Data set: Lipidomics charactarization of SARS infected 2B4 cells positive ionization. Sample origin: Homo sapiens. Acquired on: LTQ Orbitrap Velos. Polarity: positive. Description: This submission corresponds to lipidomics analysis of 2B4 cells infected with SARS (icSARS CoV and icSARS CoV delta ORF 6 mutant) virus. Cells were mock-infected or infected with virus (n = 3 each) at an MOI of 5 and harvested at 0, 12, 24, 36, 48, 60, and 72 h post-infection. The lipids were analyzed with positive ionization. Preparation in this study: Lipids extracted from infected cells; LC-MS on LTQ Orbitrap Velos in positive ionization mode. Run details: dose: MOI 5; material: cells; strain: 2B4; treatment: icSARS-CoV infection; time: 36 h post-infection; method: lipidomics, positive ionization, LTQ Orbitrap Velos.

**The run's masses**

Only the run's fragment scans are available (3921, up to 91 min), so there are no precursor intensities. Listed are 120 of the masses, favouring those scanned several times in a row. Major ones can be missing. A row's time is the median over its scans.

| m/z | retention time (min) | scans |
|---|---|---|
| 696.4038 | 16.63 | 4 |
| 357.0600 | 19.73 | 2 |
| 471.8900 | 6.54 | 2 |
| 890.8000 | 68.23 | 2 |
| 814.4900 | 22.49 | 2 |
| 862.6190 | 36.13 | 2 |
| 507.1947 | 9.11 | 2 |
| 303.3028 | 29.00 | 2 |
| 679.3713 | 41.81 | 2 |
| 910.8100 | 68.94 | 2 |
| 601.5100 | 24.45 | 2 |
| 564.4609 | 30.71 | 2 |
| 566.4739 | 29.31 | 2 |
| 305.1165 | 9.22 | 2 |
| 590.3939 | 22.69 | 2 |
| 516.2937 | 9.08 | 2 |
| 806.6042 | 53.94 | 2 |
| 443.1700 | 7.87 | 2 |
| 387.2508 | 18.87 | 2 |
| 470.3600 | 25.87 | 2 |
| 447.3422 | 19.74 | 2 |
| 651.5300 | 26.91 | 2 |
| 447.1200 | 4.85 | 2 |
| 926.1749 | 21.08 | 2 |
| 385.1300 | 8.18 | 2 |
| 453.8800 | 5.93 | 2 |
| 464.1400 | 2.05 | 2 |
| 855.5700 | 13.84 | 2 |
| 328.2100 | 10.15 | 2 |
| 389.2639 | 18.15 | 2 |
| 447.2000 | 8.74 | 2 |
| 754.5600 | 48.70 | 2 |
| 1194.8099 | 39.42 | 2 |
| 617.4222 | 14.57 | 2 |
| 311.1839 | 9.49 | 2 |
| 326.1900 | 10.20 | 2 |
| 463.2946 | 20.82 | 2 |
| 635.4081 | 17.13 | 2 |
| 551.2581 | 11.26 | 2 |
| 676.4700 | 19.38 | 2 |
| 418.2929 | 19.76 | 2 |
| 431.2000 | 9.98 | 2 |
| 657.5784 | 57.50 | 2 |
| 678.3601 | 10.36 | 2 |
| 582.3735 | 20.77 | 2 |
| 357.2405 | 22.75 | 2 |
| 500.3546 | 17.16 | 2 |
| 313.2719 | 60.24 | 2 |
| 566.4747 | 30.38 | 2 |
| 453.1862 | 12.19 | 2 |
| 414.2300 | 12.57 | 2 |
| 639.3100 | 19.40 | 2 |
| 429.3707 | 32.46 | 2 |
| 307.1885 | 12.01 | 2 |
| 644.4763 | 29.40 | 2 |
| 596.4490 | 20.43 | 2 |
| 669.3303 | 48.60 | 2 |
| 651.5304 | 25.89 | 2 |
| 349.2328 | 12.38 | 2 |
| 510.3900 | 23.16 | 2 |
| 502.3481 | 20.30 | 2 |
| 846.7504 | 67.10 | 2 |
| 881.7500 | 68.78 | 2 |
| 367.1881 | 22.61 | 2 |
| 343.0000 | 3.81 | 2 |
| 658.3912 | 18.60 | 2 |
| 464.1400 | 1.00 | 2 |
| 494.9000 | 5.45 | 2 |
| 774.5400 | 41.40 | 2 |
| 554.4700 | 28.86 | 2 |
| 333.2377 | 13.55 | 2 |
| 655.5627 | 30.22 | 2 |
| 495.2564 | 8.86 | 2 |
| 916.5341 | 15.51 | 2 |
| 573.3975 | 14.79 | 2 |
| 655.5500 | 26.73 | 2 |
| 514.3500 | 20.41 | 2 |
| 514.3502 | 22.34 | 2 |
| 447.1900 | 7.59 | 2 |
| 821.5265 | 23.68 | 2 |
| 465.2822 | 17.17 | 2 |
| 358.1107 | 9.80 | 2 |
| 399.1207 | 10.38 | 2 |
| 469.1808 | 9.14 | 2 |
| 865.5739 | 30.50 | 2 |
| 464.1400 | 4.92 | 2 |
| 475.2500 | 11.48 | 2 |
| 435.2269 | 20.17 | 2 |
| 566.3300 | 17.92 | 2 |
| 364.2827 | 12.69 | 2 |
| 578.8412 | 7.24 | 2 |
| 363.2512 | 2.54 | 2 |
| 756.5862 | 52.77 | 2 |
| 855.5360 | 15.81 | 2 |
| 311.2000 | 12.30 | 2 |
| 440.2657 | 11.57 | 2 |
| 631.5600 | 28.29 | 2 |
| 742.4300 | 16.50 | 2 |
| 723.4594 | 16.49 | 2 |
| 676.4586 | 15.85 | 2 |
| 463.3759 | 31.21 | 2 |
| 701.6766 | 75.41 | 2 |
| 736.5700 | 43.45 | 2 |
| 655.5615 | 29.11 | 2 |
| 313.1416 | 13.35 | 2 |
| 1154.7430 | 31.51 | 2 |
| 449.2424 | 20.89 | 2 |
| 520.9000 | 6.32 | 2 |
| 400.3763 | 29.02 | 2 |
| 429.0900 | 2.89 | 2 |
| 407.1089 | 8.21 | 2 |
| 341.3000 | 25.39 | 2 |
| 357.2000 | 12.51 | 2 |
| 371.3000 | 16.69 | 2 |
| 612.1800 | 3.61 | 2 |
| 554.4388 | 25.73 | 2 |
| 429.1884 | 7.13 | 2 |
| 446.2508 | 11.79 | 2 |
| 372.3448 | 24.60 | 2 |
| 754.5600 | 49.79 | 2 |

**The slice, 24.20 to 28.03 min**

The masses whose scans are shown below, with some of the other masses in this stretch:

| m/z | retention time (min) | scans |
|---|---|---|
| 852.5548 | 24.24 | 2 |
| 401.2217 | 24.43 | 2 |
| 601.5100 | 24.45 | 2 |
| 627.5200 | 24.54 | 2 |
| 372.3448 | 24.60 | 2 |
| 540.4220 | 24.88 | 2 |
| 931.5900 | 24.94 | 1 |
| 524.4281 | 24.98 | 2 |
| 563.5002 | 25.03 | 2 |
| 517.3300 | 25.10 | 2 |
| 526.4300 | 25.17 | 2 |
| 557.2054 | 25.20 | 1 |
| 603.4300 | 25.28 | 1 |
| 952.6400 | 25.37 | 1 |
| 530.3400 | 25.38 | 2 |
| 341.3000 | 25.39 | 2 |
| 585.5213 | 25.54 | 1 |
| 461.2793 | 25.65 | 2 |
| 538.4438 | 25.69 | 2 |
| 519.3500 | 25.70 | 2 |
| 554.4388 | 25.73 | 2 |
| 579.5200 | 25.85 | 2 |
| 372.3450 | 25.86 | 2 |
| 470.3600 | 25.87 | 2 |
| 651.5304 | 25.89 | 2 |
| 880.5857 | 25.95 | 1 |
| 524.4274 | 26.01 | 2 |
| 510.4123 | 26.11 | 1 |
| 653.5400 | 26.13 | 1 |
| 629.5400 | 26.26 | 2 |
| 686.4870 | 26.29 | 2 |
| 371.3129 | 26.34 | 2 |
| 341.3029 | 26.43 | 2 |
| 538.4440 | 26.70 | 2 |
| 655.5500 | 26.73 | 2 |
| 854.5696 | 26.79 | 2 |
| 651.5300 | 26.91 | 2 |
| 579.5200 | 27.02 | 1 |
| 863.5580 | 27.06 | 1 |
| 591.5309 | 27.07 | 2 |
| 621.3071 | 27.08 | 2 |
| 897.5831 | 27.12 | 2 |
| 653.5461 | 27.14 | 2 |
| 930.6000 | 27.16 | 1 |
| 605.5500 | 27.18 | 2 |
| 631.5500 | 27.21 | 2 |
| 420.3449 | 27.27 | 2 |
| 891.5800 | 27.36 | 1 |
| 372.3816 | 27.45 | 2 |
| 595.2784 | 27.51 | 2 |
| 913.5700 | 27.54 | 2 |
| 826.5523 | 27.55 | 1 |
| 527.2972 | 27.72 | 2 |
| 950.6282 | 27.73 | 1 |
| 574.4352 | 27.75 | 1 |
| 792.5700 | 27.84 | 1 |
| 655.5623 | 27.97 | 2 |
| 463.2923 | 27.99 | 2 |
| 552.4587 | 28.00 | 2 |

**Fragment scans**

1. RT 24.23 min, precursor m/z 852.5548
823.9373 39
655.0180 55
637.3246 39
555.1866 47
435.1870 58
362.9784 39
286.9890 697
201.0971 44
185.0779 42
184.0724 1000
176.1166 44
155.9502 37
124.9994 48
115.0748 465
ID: Tentative composition C43H83NO13P+. A better scan would help confirm this. (p = 0.72).
Peak assignments: 184.0724: C5H15NO4P+; 124.9994: C2H6O4P+; 115.0748: C6H11O2+

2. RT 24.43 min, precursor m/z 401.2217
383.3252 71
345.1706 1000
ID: Tentative formulas, best first: C26H29N2O2+ 0.11.

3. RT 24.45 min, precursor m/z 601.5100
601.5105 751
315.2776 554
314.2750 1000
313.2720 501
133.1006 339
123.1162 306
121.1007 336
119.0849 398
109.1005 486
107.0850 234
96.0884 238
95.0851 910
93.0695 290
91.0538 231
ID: By mass alone: 133.1006 C10H13+, 123.1162 C9H15+, 121.1007 C9H13+, 119.0849 C9H11+, 109.1005 C8H13+, 107.0850 C8H11+, 95.0851 C7H11+, 93.0695 C7H9+, 91.0538 C7H7+.

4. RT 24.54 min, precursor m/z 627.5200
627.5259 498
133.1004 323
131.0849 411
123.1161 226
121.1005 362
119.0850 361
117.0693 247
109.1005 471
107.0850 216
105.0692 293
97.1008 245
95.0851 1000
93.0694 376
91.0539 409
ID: By mass alone: 133.1004 C10H13+, 131.0849 C10H11+, 123.1161 C9H15+, 121.1005 C9H13+, 119.0850 C9H11+, 117.0693 C9H9+, 109.1005 C8H13+, 107.0850 C8H11+, 105.0692 C8H9+, 97.1008 C7H13+, 95.0851 C7H11+, 93.0694 C7H9+, 91.0539 C7H7+.

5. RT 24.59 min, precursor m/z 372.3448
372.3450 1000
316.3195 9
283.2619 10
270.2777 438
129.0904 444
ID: Composition C22H46NO3+; not identified further. A better scan would help confirm this. (p = 0.92).
Peak assignments: 372.3450: C22H46NO3+ precursor; 270.2777: C17H36NO+; 129.0904: C7H13O2+

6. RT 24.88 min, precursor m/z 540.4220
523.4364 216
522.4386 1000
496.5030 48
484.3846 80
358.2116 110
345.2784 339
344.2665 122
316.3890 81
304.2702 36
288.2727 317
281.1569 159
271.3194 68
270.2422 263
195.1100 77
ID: Tentative composition C31H58NO6+. Much of the strong signal is not assigned to this ion.

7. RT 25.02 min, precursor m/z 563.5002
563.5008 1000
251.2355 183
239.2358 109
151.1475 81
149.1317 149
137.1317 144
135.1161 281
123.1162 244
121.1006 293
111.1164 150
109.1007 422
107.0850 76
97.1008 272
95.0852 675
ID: Tentative composition C36H67O4+.
Peak assignments: 563.5008: C36H67O4+ precursor; 251.2355: C17H31O+; 239.2358: C16H31O+; 151.1475: C11H19+; 149.1317: C11H17+; 137.1317: C10H17+; 135.1161: C10H15+; 123.1162: C9H15+; 121.1006: C9H13+; 111.1164: C8H15+; 109.1007: C8H13+; 107.0850: C8H11+; 97.1008: C7H13+; 95.0852: C7H11+

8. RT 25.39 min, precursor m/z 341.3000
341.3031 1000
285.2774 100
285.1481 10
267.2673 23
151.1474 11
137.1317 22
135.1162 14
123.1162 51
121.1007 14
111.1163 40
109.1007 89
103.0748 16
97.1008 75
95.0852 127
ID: By mass alone: 137.1317 C10H17+, 135.1162 C10H15+, 123.1162 C9H15+, 121.1007 C9H13+, 111.1163 C8H15+, 109.1007 C8H13+, 103.0748 C5H11O2+, 97.1008 C7H13+, 95.0852 C7H11+.

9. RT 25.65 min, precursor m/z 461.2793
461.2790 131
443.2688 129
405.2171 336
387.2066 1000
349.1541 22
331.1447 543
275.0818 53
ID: Losses from the precursor: H2O to 443.2688, C4H8 to 405.2171. Tentative formulas, best first: C27H42O4P+ 0.57. Under C27H42O4P+: assigned product ions: 443.2688 C27H40O3P+, 405.2171 C23H34O4P+, 387.2066 C23H32O3P+, 331.1447 C19H24O3P+, 275.0818 C15H16O3P+.

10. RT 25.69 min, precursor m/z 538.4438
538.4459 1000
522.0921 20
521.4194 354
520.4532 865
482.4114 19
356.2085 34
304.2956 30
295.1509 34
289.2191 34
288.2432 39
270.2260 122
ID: Tentative composition C32H60NO5+. A better scan would help confirm this.

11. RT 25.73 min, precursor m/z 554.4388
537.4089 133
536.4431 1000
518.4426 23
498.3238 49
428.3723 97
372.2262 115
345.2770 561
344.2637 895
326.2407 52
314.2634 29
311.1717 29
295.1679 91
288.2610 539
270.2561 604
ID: Tentative composition C32H60NO6+. A better scan would help confirm this. Much of the strong signal is not assigned to this ion.

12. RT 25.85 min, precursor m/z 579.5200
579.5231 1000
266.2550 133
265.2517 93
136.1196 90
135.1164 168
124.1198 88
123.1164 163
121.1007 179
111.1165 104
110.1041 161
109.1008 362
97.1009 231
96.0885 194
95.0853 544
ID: By mass alone: 135.1164 C10H15+, 123.1164 C9H15+, 121.1007 C9H13+, 111.1165 C8H15+, 109.1008 C8H13+, 97.1009 C7H13+, 95.0853 C7H11+.

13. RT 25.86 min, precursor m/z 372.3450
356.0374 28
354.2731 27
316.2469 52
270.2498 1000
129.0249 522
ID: Tentative composition C22H46NO3+. A better scan would help confirm this. Much of the strong signal is not assigned to this ion.

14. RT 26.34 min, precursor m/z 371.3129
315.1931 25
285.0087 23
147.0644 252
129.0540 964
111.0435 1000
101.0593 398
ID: [M+H]+ of C22H42O4, probably Di(2-ethylhexyl) adipate, CCCCC(CC)COC(=O)CCCCC(=O)OCC(CC)CCCC. (p = 0.76).
Peak assignments: 147.0644: C6H11O4+; 129.0540: C6H9O3+; 111.0435: C6H7O2+; 101.0593: C5H9O2+
Candidates for C22H42O4 [M+H]+, with the chance of each: Di(2-ethylhexyl) adipate, CCCCC(CC)COC(=O)CCCCC(=O)OCC(CC)CCCC: 0.76; Dioctyl adipate, CCCCCCCCOC(=O)CCCCC(=O)OCCCCCCCC: 0.07; other: 0.17

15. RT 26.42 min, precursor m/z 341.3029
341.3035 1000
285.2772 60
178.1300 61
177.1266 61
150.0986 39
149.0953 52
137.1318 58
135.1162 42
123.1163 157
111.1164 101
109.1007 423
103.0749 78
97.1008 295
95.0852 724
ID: Probably MG 18:0, C21H42O4, as [M+H-H2O]+. A better scan would help confirm this. (p = 0.75).
Peak assignments: 341.3035: C21H41O3+ precursor; 285.2772: C18H37O2+; 177.1266: C12H17O+; 149.0953: C10H13O+; 137.1318: C10H17+; 135.1162: C10H15+; 123.1163: C9H15+; 111.1164: C8H15+; 109.1007: C8H13+; 103.0749: C5H11O2+; 97.1008: C7H13+; 95.0852: C7H11+

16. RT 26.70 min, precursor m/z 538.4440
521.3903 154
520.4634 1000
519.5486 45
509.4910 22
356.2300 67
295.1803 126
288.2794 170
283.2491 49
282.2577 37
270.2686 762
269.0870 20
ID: Tentative composition C32H60NO5+. A better scan would help confirm this.

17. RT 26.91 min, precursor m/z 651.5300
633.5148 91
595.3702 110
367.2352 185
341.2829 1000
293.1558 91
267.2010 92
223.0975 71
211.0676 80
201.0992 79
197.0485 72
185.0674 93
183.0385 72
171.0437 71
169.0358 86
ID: C43H71O4+; most likely C43H72O5 as [M+H-H2O]+. No structure assigned. (p = 0.88). Class: Glycerolipids. A better scan would help confirm this.
Peak assignments: 341.2829: C24H37O+; 171.0437: C11H7O2+

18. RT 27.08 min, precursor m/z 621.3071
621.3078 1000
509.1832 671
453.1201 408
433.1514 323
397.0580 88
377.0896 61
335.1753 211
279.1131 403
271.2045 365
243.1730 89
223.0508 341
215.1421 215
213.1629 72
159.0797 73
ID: C33H51O7P2+; most likely C33H50O7P2 as [M+H]+. No structure assigned. (p = 0.96).
Peak assignments: 621.3078: C33H51O7P2+ precursor; 509.1832: C25H35O7P2+; 453.1201: C21H27O7P2+; 433.1514: C19H31O7P2+; 397.0580: C17H19O7P2+; 377.0896: C15H23O7P2+; 335.1753: C19H28O3P+; 279.1131: C15H20O3P+; 271.2045: C19H27O+; 243.1730: C17H23O+; 223.0508: C11H12O3P+; 215.1421: C15H19O+; 213.1629: C16H21+; 159.0797: C11H11O+

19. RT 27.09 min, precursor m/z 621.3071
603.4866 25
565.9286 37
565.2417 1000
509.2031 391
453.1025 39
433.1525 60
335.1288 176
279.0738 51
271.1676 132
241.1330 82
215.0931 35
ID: Composition C33H51O7P2+; not identified further. A better scan would help confirm this. Much of the strong signal is not assigned to this ion.

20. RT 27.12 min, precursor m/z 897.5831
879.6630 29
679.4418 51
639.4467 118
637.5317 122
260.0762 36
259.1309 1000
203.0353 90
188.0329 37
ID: Tentative composition C49H86O12P+. Another ion of the same compound would help confirm this. (p = 0.52).
Peak assignments: 259.1309: C16H19O3+

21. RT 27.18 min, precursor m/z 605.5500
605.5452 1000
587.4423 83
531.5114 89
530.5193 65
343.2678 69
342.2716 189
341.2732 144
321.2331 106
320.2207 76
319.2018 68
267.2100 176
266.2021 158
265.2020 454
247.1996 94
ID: Composition C39H73O4+; not identified further. A better scan would help confirm this.

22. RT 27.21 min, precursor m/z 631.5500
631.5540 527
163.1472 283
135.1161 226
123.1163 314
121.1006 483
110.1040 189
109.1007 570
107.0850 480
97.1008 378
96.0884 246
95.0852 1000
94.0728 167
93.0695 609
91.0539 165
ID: By mass alone: 163.1472 C12H19+, 135.1161 C10H15+, 123.1163 C9H15+, 121.1006 C9H13+, 109.1007 C8H13+, 107.0850 C8H11+, 97.1008 C7H13+, 95.0852 C7H11+, 93.0695 C7H9+, 91.0539 C7H7+.

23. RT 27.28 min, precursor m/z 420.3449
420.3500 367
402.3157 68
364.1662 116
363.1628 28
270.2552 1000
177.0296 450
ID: Tentative composition C26H46NO3+. (p = 0.80)

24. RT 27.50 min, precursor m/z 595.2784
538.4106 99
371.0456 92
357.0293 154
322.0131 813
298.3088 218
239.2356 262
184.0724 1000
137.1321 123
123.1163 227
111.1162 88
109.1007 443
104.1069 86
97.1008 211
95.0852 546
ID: By mass alone: 137.1321 C10H17+, 123.1163 C9H15+, 111.1162 C8H15+, 109.1007 C8H13+, 104.1069 C5H14NO+, 97.1008 C7H13+, 95.0852 C7H11+.

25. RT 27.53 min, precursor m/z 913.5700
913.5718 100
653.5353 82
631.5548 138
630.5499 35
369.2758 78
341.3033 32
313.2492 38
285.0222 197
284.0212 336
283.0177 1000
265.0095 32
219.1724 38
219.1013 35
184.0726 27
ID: C47H87NaO13P+; most likely C47H87O13P as [M+Na]+. No structure assigned. (p = 0.82).
Peak assignments: 913.5718: C47H87NaO13P+ precursor; 283.0177: C6H13NaO9P+

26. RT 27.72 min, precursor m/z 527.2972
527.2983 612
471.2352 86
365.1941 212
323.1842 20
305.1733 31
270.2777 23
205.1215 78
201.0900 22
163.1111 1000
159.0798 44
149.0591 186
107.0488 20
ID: C31H43O7+; most likely C31H42O7 as [M+H]+. No structure assigned. (p = 0.86).
Peak assignments: 527.2983: C31H43O7+ precursor; 471.2352: C27H35O7+; 365.1941: C20H29O6+; 205.1215: C13H17O2+; 163.1111: C11H15O+; 159.0798: C11H11O+; 149.0591: C9H9O2+
Candidates, with the chance of each: CC(C)(C)c1cc(CCC(=O)OCC2(COC(=O)CCc3ccc(O)c(C(C)(C)C)c3)COC2)ccc1O as [M+H]+ (in silico): 0.17; CC(C)(C)c1cc(CCC(=O)OCC(CO)(CO)COC(=O)CCc2ccc(O)c(C(C)(C)C)c2)ccc1O as [M+H-H2O]+: 0.10; other: 0.73

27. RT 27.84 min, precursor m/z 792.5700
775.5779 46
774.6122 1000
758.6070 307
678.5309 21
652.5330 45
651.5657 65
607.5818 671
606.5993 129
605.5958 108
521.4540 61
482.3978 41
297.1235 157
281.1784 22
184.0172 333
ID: Tentative composition C42H83NO10P+. A better scan would help confirm this.

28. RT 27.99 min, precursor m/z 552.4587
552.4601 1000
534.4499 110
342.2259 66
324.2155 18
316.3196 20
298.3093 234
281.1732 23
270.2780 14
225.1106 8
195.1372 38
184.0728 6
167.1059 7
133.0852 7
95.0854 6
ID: Tentative composition C33H62NO5+. A better scan would help confirm this. (p = 0.76).
Peak assignments: 552.4601: C33H62NO5+ precursor; 534.4499: C33H60NO4+; 342.2259: C18H32NO5+; 324.2155: C18H30NO4+; 316.3196: C19H42NO2+; 298.3093: C19H40NO+; 281.1732: C16H25O4+; 270.2780: C17H36NO+; 195.1372: C12H19O2+

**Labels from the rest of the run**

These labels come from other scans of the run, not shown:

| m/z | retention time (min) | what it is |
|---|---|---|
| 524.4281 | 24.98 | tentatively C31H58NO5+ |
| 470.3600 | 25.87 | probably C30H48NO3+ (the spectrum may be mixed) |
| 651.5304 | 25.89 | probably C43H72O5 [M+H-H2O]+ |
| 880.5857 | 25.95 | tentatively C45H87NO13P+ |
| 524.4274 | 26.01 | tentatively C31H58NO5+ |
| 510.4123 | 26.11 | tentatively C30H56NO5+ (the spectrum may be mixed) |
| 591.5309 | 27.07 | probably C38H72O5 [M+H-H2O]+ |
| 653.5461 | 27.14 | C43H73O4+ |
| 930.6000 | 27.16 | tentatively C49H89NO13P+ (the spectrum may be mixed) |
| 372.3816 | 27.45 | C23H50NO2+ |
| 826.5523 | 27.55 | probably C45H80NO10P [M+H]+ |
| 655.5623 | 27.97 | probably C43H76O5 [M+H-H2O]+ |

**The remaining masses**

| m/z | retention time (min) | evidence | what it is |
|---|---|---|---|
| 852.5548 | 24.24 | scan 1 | tentatively C43H83NO13P+ |
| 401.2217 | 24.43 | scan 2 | unknown |
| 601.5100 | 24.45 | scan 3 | unknown |
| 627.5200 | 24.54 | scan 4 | unknown |
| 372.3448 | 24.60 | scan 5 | probably C22H46NO3+ |
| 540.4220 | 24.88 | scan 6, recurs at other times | tentatively C31H58NO6+ (the spectrum may be mixed) (perhaps background, or a peak's tail) |
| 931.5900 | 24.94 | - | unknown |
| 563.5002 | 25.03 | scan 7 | tentatively C36H67O4+ |
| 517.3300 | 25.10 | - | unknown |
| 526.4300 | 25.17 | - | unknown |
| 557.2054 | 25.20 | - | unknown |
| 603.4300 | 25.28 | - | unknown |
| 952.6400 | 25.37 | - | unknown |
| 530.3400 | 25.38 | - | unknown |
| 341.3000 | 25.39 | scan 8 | unknown |
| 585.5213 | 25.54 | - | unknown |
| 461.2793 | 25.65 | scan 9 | unknown |
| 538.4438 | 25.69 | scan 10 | tentatively C32H60NO5+ |
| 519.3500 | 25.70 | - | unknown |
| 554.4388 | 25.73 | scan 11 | tentatively C32H60NO6+ (the spectrum may be mixed) |
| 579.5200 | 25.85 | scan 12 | unknown |
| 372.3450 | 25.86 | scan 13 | tentatively C22H46NO3+ (the spectrum may be mixed) |
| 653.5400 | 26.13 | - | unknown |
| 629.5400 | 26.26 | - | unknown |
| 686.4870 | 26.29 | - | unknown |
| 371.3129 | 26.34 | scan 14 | likely Di(2-ethylhexyl) adipate, C22H42O4 [M+H]+, usually a lab contaminant |
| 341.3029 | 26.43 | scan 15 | likely MG 18:0, C21H42O4 [M+H-H2O]+ |
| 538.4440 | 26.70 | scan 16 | tentatively C32H60NO5+ |
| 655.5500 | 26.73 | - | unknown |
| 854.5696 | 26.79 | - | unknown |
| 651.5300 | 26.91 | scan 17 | probably C43H72O5 [M+H-H2O]+ |
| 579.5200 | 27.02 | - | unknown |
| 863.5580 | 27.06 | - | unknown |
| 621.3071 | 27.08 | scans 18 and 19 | probably C33H50O7P2 [M+H]+ |
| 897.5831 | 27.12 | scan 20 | tentatively C49H86O12P+ |
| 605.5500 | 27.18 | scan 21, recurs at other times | probably C39H73O4+ (perhaps background, or a peak's tail) |
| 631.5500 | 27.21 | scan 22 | unknown |
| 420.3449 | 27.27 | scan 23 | tentatively C26H46NO3+ |
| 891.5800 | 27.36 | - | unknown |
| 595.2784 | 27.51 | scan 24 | unknown |
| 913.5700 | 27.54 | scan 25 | probably C47H87O13P [M+Na]+ |
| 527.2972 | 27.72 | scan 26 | probably C31H42O7 [M+H]+ |
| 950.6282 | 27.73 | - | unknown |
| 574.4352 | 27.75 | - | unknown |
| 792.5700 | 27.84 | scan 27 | tentatively C42H83NO10P+ |
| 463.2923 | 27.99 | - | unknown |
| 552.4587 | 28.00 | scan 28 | tentatively C33H62NO5+ |